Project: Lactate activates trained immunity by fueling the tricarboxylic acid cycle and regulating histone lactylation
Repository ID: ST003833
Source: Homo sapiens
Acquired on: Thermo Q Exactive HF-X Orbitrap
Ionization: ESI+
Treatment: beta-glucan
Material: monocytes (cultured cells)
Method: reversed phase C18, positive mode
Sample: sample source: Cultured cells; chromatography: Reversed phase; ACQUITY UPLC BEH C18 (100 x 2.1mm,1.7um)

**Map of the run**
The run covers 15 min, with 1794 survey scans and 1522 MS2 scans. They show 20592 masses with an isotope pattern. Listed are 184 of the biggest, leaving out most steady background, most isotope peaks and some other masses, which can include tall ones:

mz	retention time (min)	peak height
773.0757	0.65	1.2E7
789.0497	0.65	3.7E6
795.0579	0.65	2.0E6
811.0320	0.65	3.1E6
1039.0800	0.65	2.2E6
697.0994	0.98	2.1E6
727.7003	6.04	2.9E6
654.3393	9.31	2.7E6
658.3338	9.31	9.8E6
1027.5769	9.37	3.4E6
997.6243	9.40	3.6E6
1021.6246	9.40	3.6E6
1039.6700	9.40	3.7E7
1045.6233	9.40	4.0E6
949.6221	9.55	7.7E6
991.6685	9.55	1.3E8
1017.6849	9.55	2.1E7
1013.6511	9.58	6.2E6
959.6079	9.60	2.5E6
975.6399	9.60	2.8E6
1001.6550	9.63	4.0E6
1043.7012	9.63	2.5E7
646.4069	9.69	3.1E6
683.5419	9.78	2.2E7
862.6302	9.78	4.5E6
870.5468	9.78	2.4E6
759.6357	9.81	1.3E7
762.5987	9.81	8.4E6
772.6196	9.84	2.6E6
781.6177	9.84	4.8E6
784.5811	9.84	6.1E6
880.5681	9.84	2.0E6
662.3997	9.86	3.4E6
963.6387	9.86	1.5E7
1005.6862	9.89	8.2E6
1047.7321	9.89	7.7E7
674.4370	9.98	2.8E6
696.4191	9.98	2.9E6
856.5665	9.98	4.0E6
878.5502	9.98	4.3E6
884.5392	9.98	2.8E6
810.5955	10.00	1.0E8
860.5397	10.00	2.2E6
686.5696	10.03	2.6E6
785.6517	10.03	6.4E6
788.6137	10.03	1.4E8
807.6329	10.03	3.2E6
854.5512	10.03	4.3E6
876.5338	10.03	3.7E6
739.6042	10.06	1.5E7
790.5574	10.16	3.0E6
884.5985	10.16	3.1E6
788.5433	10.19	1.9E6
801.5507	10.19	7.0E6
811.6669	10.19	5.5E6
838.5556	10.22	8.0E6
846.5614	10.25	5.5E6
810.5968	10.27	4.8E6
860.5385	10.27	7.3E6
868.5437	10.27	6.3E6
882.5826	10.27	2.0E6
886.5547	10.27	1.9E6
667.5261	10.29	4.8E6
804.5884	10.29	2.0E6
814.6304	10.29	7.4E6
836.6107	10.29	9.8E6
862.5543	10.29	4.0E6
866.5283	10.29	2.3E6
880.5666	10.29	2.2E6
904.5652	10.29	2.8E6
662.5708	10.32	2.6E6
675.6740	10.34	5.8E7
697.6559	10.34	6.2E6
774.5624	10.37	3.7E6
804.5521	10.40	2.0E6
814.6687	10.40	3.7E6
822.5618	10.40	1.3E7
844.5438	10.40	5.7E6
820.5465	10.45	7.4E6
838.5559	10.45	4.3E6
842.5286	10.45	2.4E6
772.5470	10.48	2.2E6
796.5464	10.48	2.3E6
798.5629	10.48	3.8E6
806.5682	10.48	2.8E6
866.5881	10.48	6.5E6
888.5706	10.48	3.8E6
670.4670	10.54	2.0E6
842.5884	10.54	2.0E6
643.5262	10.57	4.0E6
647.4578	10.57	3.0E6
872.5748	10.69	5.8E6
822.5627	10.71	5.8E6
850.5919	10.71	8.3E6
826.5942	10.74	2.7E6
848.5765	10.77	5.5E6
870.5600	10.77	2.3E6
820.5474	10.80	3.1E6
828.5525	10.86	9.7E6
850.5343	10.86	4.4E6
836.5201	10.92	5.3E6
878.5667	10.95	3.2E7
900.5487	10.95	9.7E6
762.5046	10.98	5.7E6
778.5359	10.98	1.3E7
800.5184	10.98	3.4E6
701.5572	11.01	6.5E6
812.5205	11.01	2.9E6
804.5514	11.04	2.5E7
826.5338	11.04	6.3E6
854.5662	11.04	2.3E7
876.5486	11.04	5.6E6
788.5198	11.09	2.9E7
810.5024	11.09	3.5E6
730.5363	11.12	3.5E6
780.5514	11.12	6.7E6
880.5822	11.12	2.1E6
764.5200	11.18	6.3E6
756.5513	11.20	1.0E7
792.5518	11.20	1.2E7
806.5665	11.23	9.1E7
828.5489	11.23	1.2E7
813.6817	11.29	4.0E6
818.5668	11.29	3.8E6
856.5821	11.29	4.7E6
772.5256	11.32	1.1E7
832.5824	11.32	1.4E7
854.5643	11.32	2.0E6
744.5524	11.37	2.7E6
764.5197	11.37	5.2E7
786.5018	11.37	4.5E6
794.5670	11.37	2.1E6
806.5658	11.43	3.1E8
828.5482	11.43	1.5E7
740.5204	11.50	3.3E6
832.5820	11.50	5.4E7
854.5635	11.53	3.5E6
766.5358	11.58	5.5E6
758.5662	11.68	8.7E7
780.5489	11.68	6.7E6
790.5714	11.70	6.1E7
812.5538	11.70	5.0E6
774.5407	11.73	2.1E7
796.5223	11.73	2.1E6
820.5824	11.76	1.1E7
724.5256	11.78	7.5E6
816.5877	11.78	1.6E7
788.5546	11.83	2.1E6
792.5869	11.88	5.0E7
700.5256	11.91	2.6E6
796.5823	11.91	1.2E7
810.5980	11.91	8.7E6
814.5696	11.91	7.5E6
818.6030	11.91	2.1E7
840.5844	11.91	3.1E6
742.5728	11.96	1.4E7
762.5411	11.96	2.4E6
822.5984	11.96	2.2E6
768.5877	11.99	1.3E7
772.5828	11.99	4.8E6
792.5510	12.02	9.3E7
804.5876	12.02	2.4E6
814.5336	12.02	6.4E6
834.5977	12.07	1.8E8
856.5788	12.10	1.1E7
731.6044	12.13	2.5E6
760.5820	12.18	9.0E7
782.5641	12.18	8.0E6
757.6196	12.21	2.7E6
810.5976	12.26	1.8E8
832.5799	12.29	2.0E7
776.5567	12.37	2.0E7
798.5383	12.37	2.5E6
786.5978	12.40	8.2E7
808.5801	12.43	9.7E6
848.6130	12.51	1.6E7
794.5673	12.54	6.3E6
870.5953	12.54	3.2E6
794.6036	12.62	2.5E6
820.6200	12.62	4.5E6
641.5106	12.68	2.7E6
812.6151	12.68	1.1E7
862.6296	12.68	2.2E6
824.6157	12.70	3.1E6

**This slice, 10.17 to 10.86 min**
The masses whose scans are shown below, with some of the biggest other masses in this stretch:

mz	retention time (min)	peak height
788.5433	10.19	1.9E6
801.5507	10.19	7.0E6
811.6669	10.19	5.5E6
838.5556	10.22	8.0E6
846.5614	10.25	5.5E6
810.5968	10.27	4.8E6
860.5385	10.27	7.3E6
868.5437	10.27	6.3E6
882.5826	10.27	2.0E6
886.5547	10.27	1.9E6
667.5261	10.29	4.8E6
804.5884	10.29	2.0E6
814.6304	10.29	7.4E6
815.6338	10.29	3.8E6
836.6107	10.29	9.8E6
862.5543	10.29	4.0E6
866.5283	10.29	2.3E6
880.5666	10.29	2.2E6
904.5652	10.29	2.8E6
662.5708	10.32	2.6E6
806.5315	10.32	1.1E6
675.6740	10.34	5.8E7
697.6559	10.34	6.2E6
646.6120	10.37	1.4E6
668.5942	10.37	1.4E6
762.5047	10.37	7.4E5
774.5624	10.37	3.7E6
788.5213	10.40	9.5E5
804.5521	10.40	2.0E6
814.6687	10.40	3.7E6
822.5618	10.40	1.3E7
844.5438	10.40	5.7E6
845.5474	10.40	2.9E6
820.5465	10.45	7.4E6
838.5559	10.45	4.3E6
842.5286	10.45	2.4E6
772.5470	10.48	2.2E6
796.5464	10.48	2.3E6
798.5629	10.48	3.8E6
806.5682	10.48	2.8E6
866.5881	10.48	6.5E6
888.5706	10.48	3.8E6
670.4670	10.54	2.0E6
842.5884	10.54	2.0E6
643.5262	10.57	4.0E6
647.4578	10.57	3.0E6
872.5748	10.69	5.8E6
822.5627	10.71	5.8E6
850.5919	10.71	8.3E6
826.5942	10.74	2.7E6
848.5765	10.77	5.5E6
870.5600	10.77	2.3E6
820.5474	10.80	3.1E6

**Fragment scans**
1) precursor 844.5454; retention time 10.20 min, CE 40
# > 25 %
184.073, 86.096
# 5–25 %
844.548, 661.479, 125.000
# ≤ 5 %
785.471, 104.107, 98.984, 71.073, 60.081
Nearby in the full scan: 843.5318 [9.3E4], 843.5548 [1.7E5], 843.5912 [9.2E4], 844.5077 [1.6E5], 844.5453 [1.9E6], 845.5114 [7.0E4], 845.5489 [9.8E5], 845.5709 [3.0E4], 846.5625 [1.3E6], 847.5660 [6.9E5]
Tentative composition C46H80NNaO9P+.
Fragment ions: 86.096: C5H12N+; 785.471: C43H71NaO9P+ (loss of C3H9N); 844.548: precursor

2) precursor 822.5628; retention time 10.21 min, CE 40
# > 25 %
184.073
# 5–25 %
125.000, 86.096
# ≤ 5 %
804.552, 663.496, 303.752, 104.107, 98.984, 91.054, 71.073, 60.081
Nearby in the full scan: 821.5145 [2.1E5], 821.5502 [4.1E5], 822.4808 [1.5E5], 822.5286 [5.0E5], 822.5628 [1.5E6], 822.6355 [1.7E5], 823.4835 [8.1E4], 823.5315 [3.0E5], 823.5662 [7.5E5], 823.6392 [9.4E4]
Elutes with scan 1, and together they fit one molecule, C46H80NO9P, as [M+Na]+ there and [M+H]+ here. The ion is then C46H81NO9P+.
Fragment ions: 86.096: C5H12N+

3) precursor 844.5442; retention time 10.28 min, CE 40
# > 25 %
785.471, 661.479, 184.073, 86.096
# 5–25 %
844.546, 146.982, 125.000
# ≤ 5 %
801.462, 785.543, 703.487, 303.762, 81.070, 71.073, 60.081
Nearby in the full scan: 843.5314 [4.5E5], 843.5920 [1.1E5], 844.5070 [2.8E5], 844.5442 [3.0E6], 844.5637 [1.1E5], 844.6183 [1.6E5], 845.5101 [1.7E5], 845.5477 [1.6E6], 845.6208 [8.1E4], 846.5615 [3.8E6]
Elutes with scan 2, and together they fit one molecule, C46H80NO9P, as [M+H]+ there and [M+Na]+ here. So this ion is probably C46H80NNaO9P+.
Fragment ions: 86.096: C5H12N+; 146.982: C2H5NaO4P+; 785.471: C43H71NaO9P+ (loss of C3H9N); 844.546: precursor

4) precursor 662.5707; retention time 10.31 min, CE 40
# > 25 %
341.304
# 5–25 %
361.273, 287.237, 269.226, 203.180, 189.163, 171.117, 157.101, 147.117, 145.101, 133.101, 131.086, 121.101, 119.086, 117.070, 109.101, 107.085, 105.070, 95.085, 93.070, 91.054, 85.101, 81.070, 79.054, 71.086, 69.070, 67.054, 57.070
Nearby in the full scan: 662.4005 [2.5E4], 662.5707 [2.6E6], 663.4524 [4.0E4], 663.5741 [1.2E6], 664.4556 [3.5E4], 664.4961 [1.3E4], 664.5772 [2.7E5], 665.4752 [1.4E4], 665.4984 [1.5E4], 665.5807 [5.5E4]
diacylglycerol; DG 18:0_20:4; C41H72O5; [M+NH4]+.
Fragment ions: 57.070: C4H9+; 67.054: C5H7+; 69.070: C5H9+; 71.086: C5H11+; 79.054: C6H7+; 81.070: C6H9+; 85.101: C6H13+; 91.054: C7H7+; 93.070: C7H9+; 95.085: C7H11+; 105.070: C8H9+; 107.085: C8H11+; 109.101: C8H13+; 117.070: C9H9+; 119.086: C9H11+; 121.101: C9H13+; 131.086: C10H11+; 133.101: C10H13+; 145.101: C11H13+; 147.117: C11H15+; 157.101: C12H13+; 171.117: C13H15+; 189.163: C14H21+; 203.180: C15H23+; 269.226: C20H29+; 287.237: C20H31O+; 341.304: C21H41O3+; 361.273: C23H37O3+

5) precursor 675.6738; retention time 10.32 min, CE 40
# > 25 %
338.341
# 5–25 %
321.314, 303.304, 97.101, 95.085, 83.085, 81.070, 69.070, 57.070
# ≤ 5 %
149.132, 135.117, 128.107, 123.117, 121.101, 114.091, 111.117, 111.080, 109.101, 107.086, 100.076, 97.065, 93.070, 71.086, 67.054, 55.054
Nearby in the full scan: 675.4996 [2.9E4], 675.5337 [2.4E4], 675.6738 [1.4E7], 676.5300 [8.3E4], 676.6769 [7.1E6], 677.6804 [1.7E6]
The ion is C44H87N2O2+.
Fragment ions: 57.070: C4H9+; 69.070: C5H9+; 81.070: C6H9+; 83.085: C6H11+; 95.085: C7H11+; 97.101: C7H13+; 303.304: C22H39+; 321.314: C22H41O+; 338.341: C22H44NO+

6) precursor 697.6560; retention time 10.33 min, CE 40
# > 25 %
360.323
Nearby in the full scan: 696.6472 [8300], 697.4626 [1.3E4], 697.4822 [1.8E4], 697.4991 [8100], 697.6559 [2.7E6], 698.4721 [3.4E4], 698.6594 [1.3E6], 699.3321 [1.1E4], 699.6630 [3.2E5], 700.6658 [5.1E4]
Tentative composition C44H86N2NaO2+.
Fragment ions: 360.323: C22H43NNaO+

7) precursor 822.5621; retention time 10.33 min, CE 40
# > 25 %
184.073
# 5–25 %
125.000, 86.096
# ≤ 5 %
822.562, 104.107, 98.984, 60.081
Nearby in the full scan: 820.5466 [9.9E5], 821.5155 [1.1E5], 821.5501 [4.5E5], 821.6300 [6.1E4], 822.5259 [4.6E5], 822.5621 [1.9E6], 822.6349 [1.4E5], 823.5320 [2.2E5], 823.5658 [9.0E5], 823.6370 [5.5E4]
Comes out with scan 1, and together they fit one molecule, C46H80NO9P, as [M+Na]+ there and [M+H]+ here. The ion is then C46H81NO9P+.
Fragment ions: 86.096: C5H12N+; 822.562: precursor

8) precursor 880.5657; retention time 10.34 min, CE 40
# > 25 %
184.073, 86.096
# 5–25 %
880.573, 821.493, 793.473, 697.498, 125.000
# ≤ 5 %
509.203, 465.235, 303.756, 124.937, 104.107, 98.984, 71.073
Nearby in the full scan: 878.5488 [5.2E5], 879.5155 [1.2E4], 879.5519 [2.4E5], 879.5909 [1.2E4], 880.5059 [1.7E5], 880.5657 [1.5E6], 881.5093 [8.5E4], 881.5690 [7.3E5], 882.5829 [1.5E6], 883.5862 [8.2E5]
Neutral losses: C3H9N to 821.493. Low-mass fragments fit 86.096 C5H12N+.

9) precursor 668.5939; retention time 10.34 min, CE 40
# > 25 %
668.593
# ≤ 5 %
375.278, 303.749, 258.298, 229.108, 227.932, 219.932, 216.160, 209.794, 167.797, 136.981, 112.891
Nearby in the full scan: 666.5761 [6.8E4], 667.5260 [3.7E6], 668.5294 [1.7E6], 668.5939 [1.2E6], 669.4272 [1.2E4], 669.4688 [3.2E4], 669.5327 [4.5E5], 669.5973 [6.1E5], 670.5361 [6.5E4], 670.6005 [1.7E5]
The ion is C42H79NNaO3+. This ion alone may not settle the call. The spectrum may be mixed.

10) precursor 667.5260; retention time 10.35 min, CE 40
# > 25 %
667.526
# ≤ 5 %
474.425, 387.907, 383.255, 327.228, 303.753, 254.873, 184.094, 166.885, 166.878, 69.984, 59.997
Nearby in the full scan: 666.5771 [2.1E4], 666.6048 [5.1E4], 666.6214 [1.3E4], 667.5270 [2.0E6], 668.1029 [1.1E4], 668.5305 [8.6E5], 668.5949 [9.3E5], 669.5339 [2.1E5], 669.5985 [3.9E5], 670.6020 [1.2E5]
Comes out with scan 4, and the two masses fit one molecule, C41H72O5, as [M+NH4]+ there and [M+Na]+ here. So this ion is probably C41H72NaO5+.

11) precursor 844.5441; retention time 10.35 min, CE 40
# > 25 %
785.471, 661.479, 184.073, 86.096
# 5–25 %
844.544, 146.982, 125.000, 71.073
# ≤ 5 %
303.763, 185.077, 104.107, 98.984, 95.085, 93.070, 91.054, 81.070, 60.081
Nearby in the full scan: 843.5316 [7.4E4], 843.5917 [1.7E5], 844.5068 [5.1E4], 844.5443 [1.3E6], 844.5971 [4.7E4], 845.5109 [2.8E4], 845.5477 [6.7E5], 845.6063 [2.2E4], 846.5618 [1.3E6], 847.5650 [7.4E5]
Appears at about the same time as scan 2, and the two masses fit one molecule, C46H80NO9P, as [M+H]+ there and [M+Na]+ here. So this ion is probably C46H80NNaO9P+.
Fragment ions: 86.096: C5H12N+; 91.054: C7H7+; 146.982: C2H5NaO4P+; 785.471: C43H71NaO9P+ (loss of C3H9N); 844.544: precursor

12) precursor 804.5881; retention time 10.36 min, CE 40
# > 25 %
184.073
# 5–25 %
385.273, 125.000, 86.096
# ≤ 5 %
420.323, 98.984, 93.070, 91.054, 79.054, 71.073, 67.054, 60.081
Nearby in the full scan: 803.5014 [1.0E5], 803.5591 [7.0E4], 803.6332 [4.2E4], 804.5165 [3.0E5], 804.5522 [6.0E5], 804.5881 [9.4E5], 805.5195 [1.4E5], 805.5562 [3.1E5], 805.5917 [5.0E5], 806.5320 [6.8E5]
The ion is C47H83NO7P+. Class: Glycerophospholipids.
Fragment ions: 60.081: C3H10N+; 86.096: C5H12N+

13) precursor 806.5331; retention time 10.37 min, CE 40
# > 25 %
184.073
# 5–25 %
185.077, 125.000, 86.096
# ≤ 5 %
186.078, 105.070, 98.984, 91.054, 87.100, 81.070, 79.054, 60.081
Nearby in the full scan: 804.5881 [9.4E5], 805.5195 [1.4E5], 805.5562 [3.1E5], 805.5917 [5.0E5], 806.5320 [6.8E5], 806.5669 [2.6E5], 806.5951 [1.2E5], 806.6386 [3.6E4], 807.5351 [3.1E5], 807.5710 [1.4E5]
Tentative composition C45H77NO9P+.
Fragment ions: 86.096: C5H12N+

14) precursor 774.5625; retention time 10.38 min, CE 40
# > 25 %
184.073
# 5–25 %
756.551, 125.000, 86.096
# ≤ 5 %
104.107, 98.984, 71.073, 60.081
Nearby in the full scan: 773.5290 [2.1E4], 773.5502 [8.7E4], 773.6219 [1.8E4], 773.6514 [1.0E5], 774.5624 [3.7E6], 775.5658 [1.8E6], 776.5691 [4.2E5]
C42H81NO9P+; most likely C42H80NO9P as [M+H]+. No structure assigned. Class: Glycerophospholipids.
Fragment ions: 86.096: C5H12N+; 756.551: C42H79NO8P+ (loss of H2O)

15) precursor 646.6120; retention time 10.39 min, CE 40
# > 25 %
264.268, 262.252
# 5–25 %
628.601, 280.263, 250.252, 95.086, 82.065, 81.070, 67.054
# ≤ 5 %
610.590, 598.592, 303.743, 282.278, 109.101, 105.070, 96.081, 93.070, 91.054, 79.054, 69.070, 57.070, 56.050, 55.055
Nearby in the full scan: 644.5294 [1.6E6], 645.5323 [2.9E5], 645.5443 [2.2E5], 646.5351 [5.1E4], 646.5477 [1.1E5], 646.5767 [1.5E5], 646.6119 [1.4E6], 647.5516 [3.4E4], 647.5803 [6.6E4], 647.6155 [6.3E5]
Level 3: Cer 42:3;O2 | C42H79NO3 | [M+H]+.
Fragment ions: 67.054: C5H7+; 79.054: C6H7+; 81.070: C6H9+; 82.065: C5H8N+; 93.070: C7H9+; 95.086: C7H11+; 250.252: C17H32N+; 262.252: C18H32N+; 264.268: C18H34N+; 280.263: C18H34NO+; 628.601: C42H78NO2+ (loss of H2O)

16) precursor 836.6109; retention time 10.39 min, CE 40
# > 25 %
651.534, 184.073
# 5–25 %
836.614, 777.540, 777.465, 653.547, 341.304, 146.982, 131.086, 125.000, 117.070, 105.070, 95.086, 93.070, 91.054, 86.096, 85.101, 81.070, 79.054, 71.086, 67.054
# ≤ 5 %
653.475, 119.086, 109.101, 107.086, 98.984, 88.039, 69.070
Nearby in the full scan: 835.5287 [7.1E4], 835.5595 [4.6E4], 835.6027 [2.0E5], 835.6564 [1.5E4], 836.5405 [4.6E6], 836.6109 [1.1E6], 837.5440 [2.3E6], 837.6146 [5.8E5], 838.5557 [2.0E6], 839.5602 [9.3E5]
Probably PC 38:2, C46H88NO8P, as [M+Na]+. This ion alone may not settle the call. The spectrum may be mixed.
Fragment ions: 67.054: C5H7+; 69.070: C5H9+; 71.086: C5H11+; 79.054: C6H7+; 81.070: C6H9+; 85.101: C6H13+; 86.096: C5H12N+; 91.054: C7H7+; 93.070: C7H9+; 95.086: C7H11+; 105.070: C8H9+; 109.101: C8H13+; 117.070: C9H9+; 119.086: C9H11+; 131.086: C10H11+; 146.982: C2H5NaO4P+; 341.304: C21H41O3+; 777.540: C43H79NaO8P+ (loss of C3H9N); 836.614: precursor

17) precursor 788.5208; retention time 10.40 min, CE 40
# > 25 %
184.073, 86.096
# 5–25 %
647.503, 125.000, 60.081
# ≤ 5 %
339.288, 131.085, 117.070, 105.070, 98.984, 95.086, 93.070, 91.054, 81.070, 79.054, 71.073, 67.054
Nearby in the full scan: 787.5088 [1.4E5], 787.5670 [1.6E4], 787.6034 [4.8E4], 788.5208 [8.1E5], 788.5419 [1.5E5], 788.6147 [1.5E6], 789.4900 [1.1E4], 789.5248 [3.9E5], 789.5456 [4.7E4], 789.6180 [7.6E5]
Low-mass fragments fit 86.096 C5H12N+, 60.081 C3H10N+. The spectrum may be mixed.

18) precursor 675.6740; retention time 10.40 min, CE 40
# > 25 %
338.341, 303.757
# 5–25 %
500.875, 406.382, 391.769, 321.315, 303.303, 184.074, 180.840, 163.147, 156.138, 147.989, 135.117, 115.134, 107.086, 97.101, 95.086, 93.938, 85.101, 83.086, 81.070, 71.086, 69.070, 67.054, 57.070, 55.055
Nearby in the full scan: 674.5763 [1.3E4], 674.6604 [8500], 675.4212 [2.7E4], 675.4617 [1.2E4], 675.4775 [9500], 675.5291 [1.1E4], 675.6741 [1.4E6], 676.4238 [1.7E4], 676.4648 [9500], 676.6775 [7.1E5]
The ion is C44H87N2O2+. This scan alone may not settle the call.
Fragment ions: 55.055: C4H7+; 57.070: C4H9+; 67.054: C5H7+; 69.070: C5H9+; 71.086: C5H11+; 81.070: C6H9+; 83.086: C6H11+; 85.101: C6H13+; 95.086: C7H11+; 97.101: C7H13+; 107.086: C8H11+; 135.117: C10H15+; 156.138: C9H18NO+; 163.147: C12H19+; 303.303: C22H39+; 321.315: C22H41O+; 338.341: C22H44NO+

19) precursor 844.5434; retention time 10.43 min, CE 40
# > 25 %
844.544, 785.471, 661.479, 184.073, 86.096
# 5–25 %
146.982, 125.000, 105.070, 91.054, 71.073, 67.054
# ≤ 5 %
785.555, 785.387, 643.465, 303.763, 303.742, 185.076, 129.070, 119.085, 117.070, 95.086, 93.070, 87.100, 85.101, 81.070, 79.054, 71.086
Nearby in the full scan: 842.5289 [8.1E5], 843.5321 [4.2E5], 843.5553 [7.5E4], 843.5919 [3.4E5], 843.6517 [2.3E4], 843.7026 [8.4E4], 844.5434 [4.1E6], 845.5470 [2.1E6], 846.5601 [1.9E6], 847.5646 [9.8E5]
This mass peaks at the same time as that of scan 2, and the two masses fit one molecule, C46H80NO9P, as [M+H]+ there and [M+Na]+ here. Probably PC 38:6;O, C46H80NO9P, as [M+Na]+.
Fragment ions: 67.054: C5H7+; 79.054: C6H7+; 81.070: C6H9+; 86.096: C5H12N+; 91.054: C7H7+; 95.086: C7H11+; 105.070: C8H9+; 146.982: C2H5NaO4P+; 785.471: C43H71NaO9P+ (loss of C3H9N); 844.544: precursor

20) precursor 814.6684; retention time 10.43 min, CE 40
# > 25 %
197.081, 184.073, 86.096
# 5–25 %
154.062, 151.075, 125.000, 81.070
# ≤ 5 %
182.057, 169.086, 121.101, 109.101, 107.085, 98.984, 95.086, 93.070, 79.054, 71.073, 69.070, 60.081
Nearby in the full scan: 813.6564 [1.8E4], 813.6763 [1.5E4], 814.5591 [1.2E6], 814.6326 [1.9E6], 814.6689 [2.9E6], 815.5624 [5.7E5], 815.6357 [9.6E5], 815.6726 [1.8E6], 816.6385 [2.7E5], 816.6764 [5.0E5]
Low-mass fragments fit 86.096 C5H12N+, 81.070 C6H9+. The spectrum may be mixed.

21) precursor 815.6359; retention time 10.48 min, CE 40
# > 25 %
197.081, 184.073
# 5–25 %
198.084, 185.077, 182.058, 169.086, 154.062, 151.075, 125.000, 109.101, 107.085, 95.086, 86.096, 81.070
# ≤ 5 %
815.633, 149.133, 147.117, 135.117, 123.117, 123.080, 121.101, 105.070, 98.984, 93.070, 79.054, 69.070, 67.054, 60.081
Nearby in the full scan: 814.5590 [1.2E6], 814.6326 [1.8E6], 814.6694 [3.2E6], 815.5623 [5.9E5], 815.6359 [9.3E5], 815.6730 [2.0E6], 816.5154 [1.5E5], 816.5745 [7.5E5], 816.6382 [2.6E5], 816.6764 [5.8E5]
Probably PC 38:2, C46H88NO8P, as [M+H]+. The selected precursor is its M+1 isotope peak. The spectrum may be mixed.

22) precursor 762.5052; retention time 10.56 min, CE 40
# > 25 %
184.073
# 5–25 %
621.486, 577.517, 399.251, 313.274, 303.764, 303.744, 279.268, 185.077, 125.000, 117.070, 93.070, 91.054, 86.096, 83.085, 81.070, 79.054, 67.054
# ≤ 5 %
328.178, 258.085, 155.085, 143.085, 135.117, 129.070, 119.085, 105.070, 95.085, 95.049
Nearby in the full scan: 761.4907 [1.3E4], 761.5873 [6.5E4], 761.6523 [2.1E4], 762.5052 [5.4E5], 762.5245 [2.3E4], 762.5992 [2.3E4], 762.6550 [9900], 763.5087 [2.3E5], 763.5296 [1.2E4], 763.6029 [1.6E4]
Tentative composition C43H73NO8P+. This spectrum alone may not be enough to confirm it.
Fragment ions: 67.054: C5H7+; 79.054: C6H7+; 81.070: C6H9+; 83.085: C6H11+; 86.096: C5H12N+; 91.054: C7H7+; 93.070: C7H9+; 95.049: C6H7O+; 95.085: C7H11+; 105.070: C8H9+; 117.070: C9H9+; 119.085: C9H11+; 129.070: C10H9+; 155.085: C12H11+; 279.268: C19H35O+; 313.274: C19H37O3+; 577.517: C37H69O4+ (loss of C6H4NO4P)

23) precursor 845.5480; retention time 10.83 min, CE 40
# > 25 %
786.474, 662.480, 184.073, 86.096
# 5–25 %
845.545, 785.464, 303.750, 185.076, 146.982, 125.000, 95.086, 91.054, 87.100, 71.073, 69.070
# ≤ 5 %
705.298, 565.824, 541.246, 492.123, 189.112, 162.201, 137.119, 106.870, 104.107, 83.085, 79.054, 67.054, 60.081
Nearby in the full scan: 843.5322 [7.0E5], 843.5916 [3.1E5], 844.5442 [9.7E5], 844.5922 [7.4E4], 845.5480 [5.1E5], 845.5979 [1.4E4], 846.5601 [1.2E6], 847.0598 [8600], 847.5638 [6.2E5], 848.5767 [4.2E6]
Tentative composition C46H80NNaO9P+. The selected precursor is its M+1 isotope peak.

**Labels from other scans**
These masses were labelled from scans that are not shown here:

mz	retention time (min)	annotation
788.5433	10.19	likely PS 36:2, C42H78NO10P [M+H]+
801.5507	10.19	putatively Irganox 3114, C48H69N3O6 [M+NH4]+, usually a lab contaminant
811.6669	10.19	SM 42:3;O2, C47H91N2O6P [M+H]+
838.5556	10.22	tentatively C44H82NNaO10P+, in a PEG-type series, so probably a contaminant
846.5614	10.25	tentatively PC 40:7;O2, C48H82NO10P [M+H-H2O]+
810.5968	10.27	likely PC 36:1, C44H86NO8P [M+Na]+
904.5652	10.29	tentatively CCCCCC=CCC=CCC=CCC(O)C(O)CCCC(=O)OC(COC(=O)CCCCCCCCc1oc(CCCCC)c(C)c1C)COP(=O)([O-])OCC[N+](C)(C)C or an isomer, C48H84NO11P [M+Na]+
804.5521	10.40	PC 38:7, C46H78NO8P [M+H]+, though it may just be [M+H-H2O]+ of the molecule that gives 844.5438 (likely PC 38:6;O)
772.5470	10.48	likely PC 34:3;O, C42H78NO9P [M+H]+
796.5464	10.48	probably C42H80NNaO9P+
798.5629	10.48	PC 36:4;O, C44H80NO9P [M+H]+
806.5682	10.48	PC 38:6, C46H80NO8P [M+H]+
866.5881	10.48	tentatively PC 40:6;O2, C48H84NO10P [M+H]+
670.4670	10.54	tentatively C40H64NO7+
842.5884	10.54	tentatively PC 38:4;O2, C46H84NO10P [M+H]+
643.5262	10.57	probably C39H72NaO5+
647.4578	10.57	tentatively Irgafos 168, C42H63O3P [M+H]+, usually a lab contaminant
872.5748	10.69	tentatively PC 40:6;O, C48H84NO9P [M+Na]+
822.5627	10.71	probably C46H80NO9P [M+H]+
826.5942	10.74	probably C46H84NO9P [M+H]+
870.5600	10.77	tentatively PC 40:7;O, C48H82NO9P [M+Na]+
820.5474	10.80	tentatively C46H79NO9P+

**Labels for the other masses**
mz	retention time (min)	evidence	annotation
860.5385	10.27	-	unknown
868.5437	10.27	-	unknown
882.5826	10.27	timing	probably [M+H]+ of the molecule that gives 904.5652 (C48H84NO11P)
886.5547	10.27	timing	probably [M+Na]+ of the molecule that gives 846.5614 (tentatively PC 40:7;O2)
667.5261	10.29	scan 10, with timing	probably [M+Na]+ of the molecule that gives 662.5708 (DG 18:0_20:4)
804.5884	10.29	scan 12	C47H83NO7P+
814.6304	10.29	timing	probably [M+H]+ of the molecule that gives 836.6107 (likely PC 38:2)
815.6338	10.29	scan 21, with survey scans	probably an isotope peak of 814.6304
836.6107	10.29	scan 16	likely PC 38:2, C46H88NO8P [M+Na]+ (the spectrum may be mixed)
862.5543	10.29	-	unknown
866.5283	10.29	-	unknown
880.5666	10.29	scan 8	unknown
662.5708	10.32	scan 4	DG 18:0_20:4, C41H72O5 [M+NH4]+
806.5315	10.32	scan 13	tentatively C45H77NO9P+
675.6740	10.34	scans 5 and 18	C44H87N2O2+
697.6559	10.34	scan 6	tentatively C44H86N2NaO2+
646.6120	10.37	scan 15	Cer 42:3;O2, C42H79NO3 [M+H]+
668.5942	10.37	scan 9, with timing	probably [M+Na]+ of the molecule that gives 646.6120 (Cer 42:3;O2)
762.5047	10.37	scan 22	tentatively C43H73NO8P+
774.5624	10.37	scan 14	probably C42H80NO9P [M+H]+
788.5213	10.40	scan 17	unknown
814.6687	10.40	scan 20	unknown
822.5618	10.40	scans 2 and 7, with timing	probably [M+H]+ of the molecule that gives 844.5438 (likely PC 38:6;O)
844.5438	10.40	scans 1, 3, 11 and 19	likely PC 38:6;O, C46H80NO9P [M+Na]+
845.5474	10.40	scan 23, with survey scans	probably an isotope peak of 844.5438
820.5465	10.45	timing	probably [M+Na]+ of the molecule that gives 798.5629 (PC 36:4;O)
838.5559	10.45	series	likely an ethoxylated polymer, one of a series 44.026 Da apart in neutral mass
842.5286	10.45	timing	probably [M+2Na-H]+ of the molecule that gives 798.5629 (PC 36:4;O)
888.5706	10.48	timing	probably [M+Na]+ of the molecule that gives 866.5881 (tentatively PC 40:6;O2)
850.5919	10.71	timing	probably [M+H]+ of the molecule that gives 872.5748 (tentatively PC 40:6;O)
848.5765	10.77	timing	probably [M+H]+ of the molecule that gives 870.5600 (tentatively PC 40:7;O)

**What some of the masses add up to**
- At 10.25 min, 2 masses probably come from one molecule, tentatively PC 40:7;O2 (C48H82NO10P): 846.5614 [M+H-H2O]+ and 886.5547 [M+Na]+.
- At 10.29 min, 2 masses probably come from one molecule, likely PC 38:2 (C46H88NO8P): 836.6107 [M+Na]+ and 814.6304 [M+H]+.
- At 10.29 min, 2 masses probably come from one molecule, tentatively CCCCCC=CCC=CCC=CCC(O)C(O)CCCC(=O)OC(COC(=O)CCCCCCCCc1oc(CCCCC)c(C)c1C)COP(=O)([O-])OCC[N+](C)(C)C or an isomer (C48H84NO11P): 904.5652 [M+Na]+ and 882.5826 [M+H]+.
- At 10.32 min, 2 masses probably come from one molecule, DG 18:0_20:4 (C41H72O5): 662.5708 [M+NH4]+ and 667.5261 [M+Na]+.
- At 10.37 min, 2 masses probably come from one molecule, Cer 42:3;O2 (C42H79NO3): 646.6120 [M+H]+ and 668.5942 [M+Na]+.
- At 10.40 min, 2 masses probably come from one molecule, likely PC 38:6;O (C46H80NO9P): 844.5438 [M+Na]+ and 822.5618 [M+H]+.
- At 10.48 min, 3 masses probably come from one molecule, PC 36:4;O (C44H80NO9P): 798.5629 [M+H]+, 820.5465 [M+Na]+ and 842.5286 [M+2Na-H]+.
- At 10.48 min, 2 masses probably come from one molecule, tentatively PC 40:6;O2 (C48H84NO10P): 866.5881 [M+H]+ and 888.5706 [M+Na]+.
- At 10.69 min, 2 masses probably come from one molecule, tentatively PC 40:6;O (C48H84NO9P): 872.5748 [M+Na]+ and 850.5919 [M+H]+.
- At 10.77 min, 2 masses probably come from one molecule, tentatively PC 40:7;O (C48H82NO9P): 870.5600 [M+Na]+ and 848.5765 [M+H]+.